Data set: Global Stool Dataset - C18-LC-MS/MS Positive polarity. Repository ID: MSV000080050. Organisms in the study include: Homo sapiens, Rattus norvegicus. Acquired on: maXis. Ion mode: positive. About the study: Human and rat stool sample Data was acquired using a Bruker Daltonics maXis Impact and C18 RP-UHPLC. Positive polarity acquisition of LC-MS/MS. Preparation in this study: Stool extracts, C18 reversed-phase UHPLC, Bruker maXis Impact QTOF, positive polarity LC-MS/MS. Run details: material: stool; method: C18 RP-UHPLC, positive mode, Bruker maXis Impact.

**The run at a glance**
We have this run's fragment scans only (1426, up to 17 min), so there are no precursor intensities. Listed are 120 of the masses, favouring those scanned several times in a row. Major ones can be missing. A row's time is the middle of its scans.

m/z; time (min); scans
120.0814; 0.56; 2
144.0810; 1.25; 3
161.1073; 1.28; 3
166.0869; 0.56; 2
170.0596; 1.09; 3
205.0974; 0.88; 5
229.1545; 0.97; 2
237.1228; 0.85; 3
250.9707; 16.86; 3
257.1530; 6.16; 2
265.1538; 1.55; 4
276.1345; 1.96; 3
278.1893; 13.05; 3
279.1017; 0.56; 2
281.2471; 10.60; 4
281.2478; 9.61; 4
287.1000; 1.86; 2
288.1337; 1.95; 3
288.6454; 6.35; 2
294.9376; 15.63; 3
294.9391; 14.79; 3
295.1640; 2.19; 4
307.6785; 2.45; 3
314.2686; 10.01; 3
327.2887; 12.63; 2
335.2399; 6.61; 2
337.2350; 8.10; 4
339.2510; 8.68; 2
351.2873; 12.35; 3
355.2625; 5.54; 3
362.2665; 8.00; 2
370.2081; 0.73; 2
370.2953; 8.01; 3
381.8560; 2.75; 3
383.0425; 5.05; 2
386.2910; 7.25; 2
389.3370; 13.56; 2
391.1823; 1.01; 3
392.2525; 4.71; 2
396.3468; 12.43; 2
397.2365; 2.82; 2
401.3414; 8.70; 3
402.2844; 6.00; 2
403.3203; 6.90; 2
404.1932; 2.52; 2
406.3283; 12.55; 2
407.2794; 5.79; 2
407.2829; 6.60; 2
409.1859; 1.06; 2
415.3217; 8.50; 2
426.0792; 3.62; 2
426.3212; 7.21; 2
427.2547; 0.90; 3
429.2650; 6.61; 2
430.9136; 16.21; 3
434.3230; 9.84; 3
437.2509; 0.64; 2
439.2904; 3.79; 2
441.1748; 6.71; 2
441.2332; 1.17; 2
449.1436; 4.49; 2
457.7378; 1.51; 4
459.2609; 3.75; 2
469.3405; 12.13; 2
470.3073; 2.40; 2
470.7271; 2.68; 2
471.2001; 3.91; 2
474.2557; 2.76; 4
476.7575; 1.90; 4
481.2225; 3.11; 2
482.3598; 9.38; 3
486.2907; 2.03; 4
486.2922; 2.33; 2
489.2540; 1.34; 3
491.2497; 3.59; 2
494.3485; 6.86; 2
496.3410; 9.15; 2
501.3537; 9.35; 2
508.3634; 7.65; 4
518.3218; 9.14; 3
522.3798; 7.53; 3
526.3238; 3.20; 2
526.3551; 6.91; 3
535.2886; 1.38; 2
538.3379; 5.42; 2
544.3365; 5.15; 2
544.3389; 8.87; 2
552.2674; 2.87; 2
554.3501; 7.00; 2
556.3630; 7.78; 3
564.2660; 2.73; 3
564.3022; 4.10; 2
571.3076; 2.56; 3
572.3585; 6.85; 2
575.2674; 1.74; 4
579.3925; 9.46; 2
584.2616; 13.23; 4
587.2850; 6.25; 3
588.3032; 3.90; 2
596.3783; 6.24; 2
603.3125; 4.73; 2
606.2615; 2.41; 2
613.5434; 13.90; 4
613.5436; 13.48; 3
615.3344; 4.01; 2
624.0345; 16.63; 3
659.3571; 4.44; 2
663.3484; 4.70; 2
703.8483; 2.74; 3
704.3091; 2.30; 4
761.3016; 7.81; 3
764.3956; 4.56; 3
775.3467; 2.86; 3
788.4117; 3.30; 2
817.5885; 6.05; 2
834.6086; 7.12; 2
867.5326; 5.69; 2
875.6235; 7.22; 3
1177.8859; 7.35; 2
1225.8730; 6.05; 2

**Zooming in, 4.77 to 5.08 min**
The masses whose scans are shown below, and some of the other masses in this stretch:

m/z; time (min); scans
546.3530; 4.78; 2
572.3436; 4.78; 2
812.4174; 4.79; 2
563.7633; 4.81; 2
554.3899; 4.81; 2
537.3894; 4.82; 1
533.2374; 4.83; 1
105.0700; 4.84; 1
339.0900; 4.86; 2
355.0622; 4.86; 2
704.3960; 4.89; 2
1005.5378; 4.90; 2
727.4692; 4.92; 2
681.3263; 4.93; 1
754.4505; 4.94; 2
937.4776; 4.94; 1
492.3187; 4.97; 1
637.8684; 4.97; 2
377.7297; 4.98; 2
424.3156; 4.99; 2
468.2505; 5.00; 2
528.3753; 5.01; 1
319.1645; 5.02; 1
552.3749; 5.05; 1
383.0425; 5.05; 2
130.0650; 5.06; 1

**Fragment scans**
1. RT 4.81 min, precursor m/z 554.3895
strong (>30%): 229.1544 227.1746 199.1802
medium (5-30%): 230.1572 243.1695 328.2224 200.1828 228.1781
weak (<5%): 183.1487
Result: C28H52N5O6+; most likely C28H51N5O6 as [M+H]+. No structure assigned. Likely class: Polypeptides.
Fragment ions: 328.2224 = C16H30N3O4+ | 243.1695 = C12H23N2O3+ | 229.1544 = C11H21N2O3+ | 227.1746 = C12H23N2O2+ | 199.1802 = C11H23N2O+

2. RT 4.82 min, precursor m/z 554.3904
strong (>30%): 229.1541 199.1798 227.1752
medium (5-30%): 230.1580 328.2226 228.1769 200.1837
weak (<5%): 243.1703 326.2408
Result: C28H52N5O6+; most likely C28H51N5O6 as [M+H]+. No structure assigned. Likely class: Polypeptides.
Fragment ions: 328.2226 = C16H30N3O4+ | 243.1703 = C12H23N2O3+ | 229.1541 = C11H21N2O3+ | 227.1752 = C12H23N2O2+ | 199.1798 = C11H23N2O+

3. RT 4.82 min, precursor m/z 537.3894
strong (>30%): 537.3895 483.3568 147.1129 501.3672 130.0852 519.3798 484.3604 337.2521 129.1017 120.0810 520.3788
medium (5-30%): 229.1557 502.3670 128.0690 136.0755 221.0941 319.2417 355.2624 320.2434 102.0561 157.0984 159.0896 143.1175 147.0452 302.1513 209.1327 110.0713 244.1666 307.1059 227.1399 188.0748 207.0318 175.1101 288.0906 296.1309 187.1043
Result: C30H53N2O6+; most likely C30H52N2O6 as [M+H]+. No structure assigned. Likely class: Steroids and steroid derivatives.
Fragment ions: 537.3895 = C30H53N2O6+ (precursor) | 519.3798 = C30H51N2O5+ (loss of H2O) | 501.3672 = C30H49N2O4+ (loss of 2 H2O) | 483.3568 = C30H47N2O3+ (loss of 3 H2O) | 320.2434 = C16H34NO5+ | 229.1557 = C11H21N2O3+ | 227.1399 = C11H19N2O3+ | 221.0941 = C16H13O+ | 209.1327 = C16H17+ | 175.1101 = C12H15O+ | 147.1129 = C6H15N2O2+ | 143.1175 = C7H15N2O+ | 136.0755 = C8H10NO+ | 130.0852 = C6H12NO2+ | 129.1017 = C6H13N2O+ | 120.0810 = C8H10N+

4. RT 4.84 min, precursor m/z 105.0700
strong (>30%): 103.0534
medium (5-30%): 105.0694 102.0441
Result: Ion formula probably C8H9+. Possibly formed in the source.

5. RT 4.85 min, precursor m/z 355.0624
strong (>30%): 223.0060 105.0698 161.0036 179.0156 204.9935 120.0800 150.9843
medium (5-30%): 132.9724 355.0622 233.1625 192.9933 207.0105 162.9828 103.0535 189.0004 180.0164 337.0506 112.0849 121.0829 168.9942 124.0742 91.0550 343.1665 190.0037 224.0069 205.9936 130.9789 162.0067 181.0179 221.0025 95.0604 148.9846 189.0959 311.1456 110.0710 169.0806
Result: Neutral losses: H2O to 337.0506. By mass alone: 120.0800 C8H10N+, 105.0698 C8H9+, 103.0535 C8H7+, 95.0604 C5H7N2+, 91.0550 C7H7+. Commonly read as 120.0800 (phenylalanine immonium), though other structures fit.

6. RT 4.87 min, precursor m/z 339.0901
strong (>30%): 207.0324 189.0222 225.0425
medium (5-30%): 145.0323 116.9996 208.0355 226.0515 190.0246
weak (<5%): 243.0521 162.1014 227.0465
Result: Likely siloxane background ion.

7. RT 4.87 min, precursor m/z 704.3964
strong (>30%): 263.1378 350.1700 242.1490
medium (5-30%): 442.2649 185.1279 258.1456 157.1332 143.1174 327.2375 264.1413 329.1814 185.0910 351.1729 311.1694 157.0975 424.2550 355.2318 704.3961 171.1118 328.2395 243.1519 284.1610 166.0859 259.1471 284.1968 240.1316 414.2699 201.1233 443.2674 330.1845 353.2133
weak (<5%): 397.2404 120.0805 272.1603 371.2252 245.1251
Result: C34H54N7O9+; most likely C34H53N7O9 as [M+H]+. No structure assigned. Likely class: Polypeptides.
Fragment ions: 704.3961 = C34H54N7O9+ (precursor) | 442.2649 = C20H36N5O6+ | 353.2133 = C12H29N6O6+ | 327.2375 = C16H31N4O3+ | 284.1968 = C14H26N3O3+ | 263.1378 = C14H19N2O3+ | 245.1251 = C9H17N4O4+ | 242.1490 = C11H20N3O3+ | 201.1233 = C9H17N2O3+ | 185.1279 = C9H17N2O2+ | 185.0910 = C8H13N2O3+ | 171.1118 = C8H15N2O2+ | 166.0859 = C9H12NO2+ | 157.1332 = C8H17N2O+ | 157.0975 = C7H13N2O2+ | 143.1174 = C7H15N2O+ | 120.0805 = C8H10N+

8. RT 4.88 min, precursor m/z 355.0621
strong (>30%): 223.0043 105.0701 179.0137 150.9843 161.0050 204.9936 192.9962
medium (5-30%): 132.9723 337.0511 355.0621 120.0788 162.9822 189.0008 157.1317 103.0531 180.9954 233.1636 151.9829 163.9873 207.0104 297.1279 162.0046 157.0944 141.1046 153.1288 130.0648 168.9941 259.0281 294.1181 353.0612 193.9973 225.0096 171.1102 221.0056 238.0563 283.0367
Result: Neutral losses: H2O to 337.0511, C8H13NO5 to 151.9829. By mass alone: 130.0648 C9H8N+, 105.0701 C8H9+.

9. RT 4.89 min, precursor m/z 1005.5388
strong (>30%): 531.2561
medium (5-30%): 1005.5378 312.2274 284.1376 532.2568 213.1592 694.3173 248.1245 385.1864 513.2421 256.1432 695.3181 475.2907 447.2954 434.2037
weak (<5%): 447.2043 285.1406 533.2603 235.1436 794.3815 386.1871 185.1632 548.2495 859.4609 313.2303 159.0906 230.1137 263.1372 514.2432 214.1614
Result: Ion formula probably C50H73N10O12+.
Fragment ions: 1005.5378 = C50H73N10O12+ (precursor) | 312.2274 = C16H30N3O3+ | 256.1432 = C15H18N3O+ | 235.1436 = C13H19N2O2+ | 213.1592 = C11H21N2O2+

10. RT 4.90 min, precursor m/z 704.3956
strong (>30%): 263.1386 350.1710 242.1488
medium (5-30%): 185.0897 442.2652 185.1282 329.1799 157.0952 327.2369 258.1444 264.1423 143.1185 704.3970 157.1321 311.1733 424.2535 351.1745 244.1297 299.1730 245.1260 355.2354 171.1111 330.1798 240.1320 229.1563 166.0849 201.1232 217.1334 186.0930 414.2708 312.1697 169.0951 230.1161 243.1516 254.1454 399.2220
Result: C34H54N7O9+; most likely C34H53N7O9 as [M+H]+. No structure assigned. Likely class: Polypeptides.
Fragment ions: 704.3970 = C34H54N7O9+ (precursor) | 442.2652 = C20H36N5O6+ | 399.2220 = C18H31N4O6+ | 330.1798 = C18H24N3O3+ | 312.1697 = C18H22N3O2+ | 263.1386 = C14H19N2O3+ | 254.1454 = C7H20N5O5+ | 242.1488 = C11H20N3O3+ | 217.1334 = C13H17N2O+ | 201.1232 = C9H17N2O3+ | 185.1282 = C9H17N2O2+ | 185.0897 = C6H11N5O2+• | 143.1185 = C7H15N2O+

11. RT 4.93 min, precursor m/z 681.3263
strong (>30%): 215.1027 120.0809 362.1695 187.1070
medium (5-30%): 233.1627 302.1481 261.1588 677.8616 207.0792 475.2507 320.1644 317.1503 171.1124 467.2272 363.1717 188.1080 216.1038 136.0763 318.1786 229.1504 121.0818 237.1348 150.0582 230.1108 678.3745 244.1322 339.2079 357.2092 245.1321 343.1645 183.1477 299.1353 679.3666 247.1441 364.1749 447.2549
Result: By mass alone: 136.0763 C8H10NO+, 120.0809 C8H10N+. Commonly read as 120.0809 (phenylalanine immonium), though other structures fit.

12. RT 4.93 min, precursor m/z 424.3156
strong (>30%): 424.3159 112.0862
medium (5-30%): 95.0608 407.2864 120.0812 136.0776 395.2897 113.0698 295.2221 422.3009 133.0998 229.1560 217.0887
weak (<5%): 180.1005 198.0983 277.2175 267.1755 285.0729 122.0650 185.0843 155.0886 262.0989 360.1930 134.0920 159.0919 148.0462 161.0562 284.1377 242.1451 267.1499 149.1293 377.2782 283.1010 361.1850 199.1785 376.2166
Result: By mass alone: 120.0812 C8H10N+, 112.0862 C5H10N3+, 95.0608 C5H7N2+. Commonly read as 120.0812 (phenylalanine immonium), though other structures fit.

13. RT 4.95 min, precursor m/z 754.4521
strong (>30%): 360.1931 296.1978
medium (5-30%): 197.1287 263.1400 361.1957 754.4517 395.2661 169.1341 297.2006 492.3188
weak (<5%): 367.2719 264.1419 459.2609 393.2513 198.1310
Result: C39H60N7O8+; most likely C39H59N7O8 as [M+H]+. No structure assigned. Likely class: Polypeptides.
Fragment ions: 754.4517 = C39H60N7O8+ (precursor) | 263.1400 = C14H19N2O3+ | 197.1287 = C10H17N2O2+ | 169.1341 = C9H17N2O+
Possible structures for C39H59N7O8 [M+H]+ (probability): CC(C)C(N)C(=O)N1CCCC1C(=O)NC(C(=O)NC(C(=O)N1CCCC1C(=O)N1CCCC1C(=O)NC(Cc1ccccc1)C(=O)O)C(C)C)C(C)C (in silico): 0.12 | something else: 0.88

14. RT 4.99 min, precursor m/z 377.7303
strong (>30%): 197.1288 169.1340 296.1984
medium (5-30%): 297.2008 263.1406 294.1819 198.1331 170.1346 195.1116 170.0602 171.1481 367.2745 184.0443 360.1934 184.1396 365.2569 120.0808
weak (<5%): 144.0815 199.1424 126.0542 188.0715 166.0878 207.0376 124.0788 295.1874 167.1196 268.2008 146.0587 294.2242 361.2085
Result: By mass alone: 169.1340 C9H17N2O+, 120.0808 C8H10N+.

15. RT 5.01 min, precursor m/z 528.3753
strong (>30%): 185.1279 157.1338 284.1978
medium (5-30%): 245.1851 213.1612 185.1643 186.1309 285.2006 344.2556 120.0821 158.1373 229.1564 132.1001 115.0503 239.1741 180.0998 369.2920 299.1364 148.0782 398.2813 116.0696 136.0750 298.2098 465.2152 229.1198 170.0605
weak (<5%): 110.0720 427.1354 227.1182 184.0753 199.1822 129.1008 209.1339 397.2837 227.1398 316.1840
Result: C26H50N5O6+; most likely C26H49N5O6 as [M+H]+. No structure assigned.
Fragment ions: 398.2813 = C24H36N3O2+ | 397.2837 = C25H37N2O2+ | 369.2920 = C24H37N2O+ | 316.1840 = C14H26N3O5+ | 245.1851 = C12H25N2O3+ | 239.1741 = C13H23N2O2+ | 227.1398 = C11H19N2O3+ | 227.1182 = C14H15N2O+ | 185.1643 = C10H21N2O+ | 185.1279 = C9H17N2O2+ | 184.0753 = C12H10NO+ | 170.0605 = C11H8NO+ | 157.1338 = C8H17N2O+ | 136.0750 = C8H10NO+ | 116.0696 = C5H10NO2+ | 115.0503 = C4H7N2O2+ | 110.0720 = C5H8N3+

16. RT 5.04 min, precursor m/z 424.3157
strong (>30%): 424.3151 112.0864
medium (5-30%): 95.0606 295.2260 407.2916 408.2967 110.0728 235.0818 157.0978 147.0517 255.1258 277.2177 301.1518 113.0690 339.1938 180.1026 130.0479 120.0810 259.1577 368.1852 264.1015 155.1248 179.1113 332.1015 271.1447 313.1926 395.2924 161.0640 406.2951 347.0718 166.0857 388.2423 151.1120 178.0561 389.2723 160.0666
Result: Ranked ion formulas (unconfirmed): C23H42N3O4+, score 0.80. If C23H42N3O4+: peaks explained: 407.2916 C23H39N2O4+, 395.2924 C22H39N2O4+, 295.2260 C18H31O3+, 277.2177 C18H29O2+, 180.1026 C10H14NO2+, 166.0857 C9H12NO2+, 157.0978 C7H13N2O2+, 151.1120 C10H15O+, 120.0810 C8H10N+, 112.0864 C5H10N3+, 95.0606 C5H7N2+.

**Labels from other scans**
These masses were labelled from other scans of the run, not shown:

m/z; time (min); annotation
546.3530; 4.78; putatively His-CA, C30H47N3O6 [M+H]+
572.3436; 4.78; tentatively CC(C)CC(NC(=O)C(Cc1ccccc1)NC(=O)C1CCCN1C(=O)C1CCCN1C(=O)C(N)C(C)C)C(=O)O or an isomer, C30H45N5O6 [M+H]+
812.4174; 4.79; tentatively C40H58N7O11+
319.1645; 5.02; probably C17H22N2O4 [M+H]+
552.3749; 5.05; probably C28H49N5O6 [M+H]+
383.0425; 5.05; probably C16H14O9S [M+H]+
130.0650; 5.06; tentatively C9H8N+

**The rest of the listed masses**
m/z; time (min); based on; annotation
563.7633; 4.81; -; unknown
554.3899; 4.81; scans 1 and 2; probably C28H51N5O6 [M+H]+
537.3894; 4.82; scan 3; probably C30H52N2O6 [M+H]+
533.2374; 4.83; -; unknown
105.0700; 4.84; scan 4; tentatively C8H9+
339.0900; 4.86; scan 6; probably a siloxane background ion
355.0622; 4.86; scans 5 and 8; unknown
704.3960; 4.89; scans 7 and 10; probably C34H53N7O9 [M+H]+
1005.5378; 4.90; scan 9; tentatively C50H73N10O12+
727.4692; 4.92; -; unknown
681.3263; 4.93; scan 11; unknown
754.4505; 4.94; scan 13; probably C39H59N7O8 [M+H]+
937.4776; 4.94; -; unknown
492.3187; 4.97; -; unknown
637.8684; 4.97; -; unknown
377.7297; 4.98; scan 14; unknown
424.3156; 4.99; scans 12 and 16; unknown
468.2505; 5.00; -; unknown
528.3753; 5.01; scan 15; probably C26H49N5O6 [M+H]+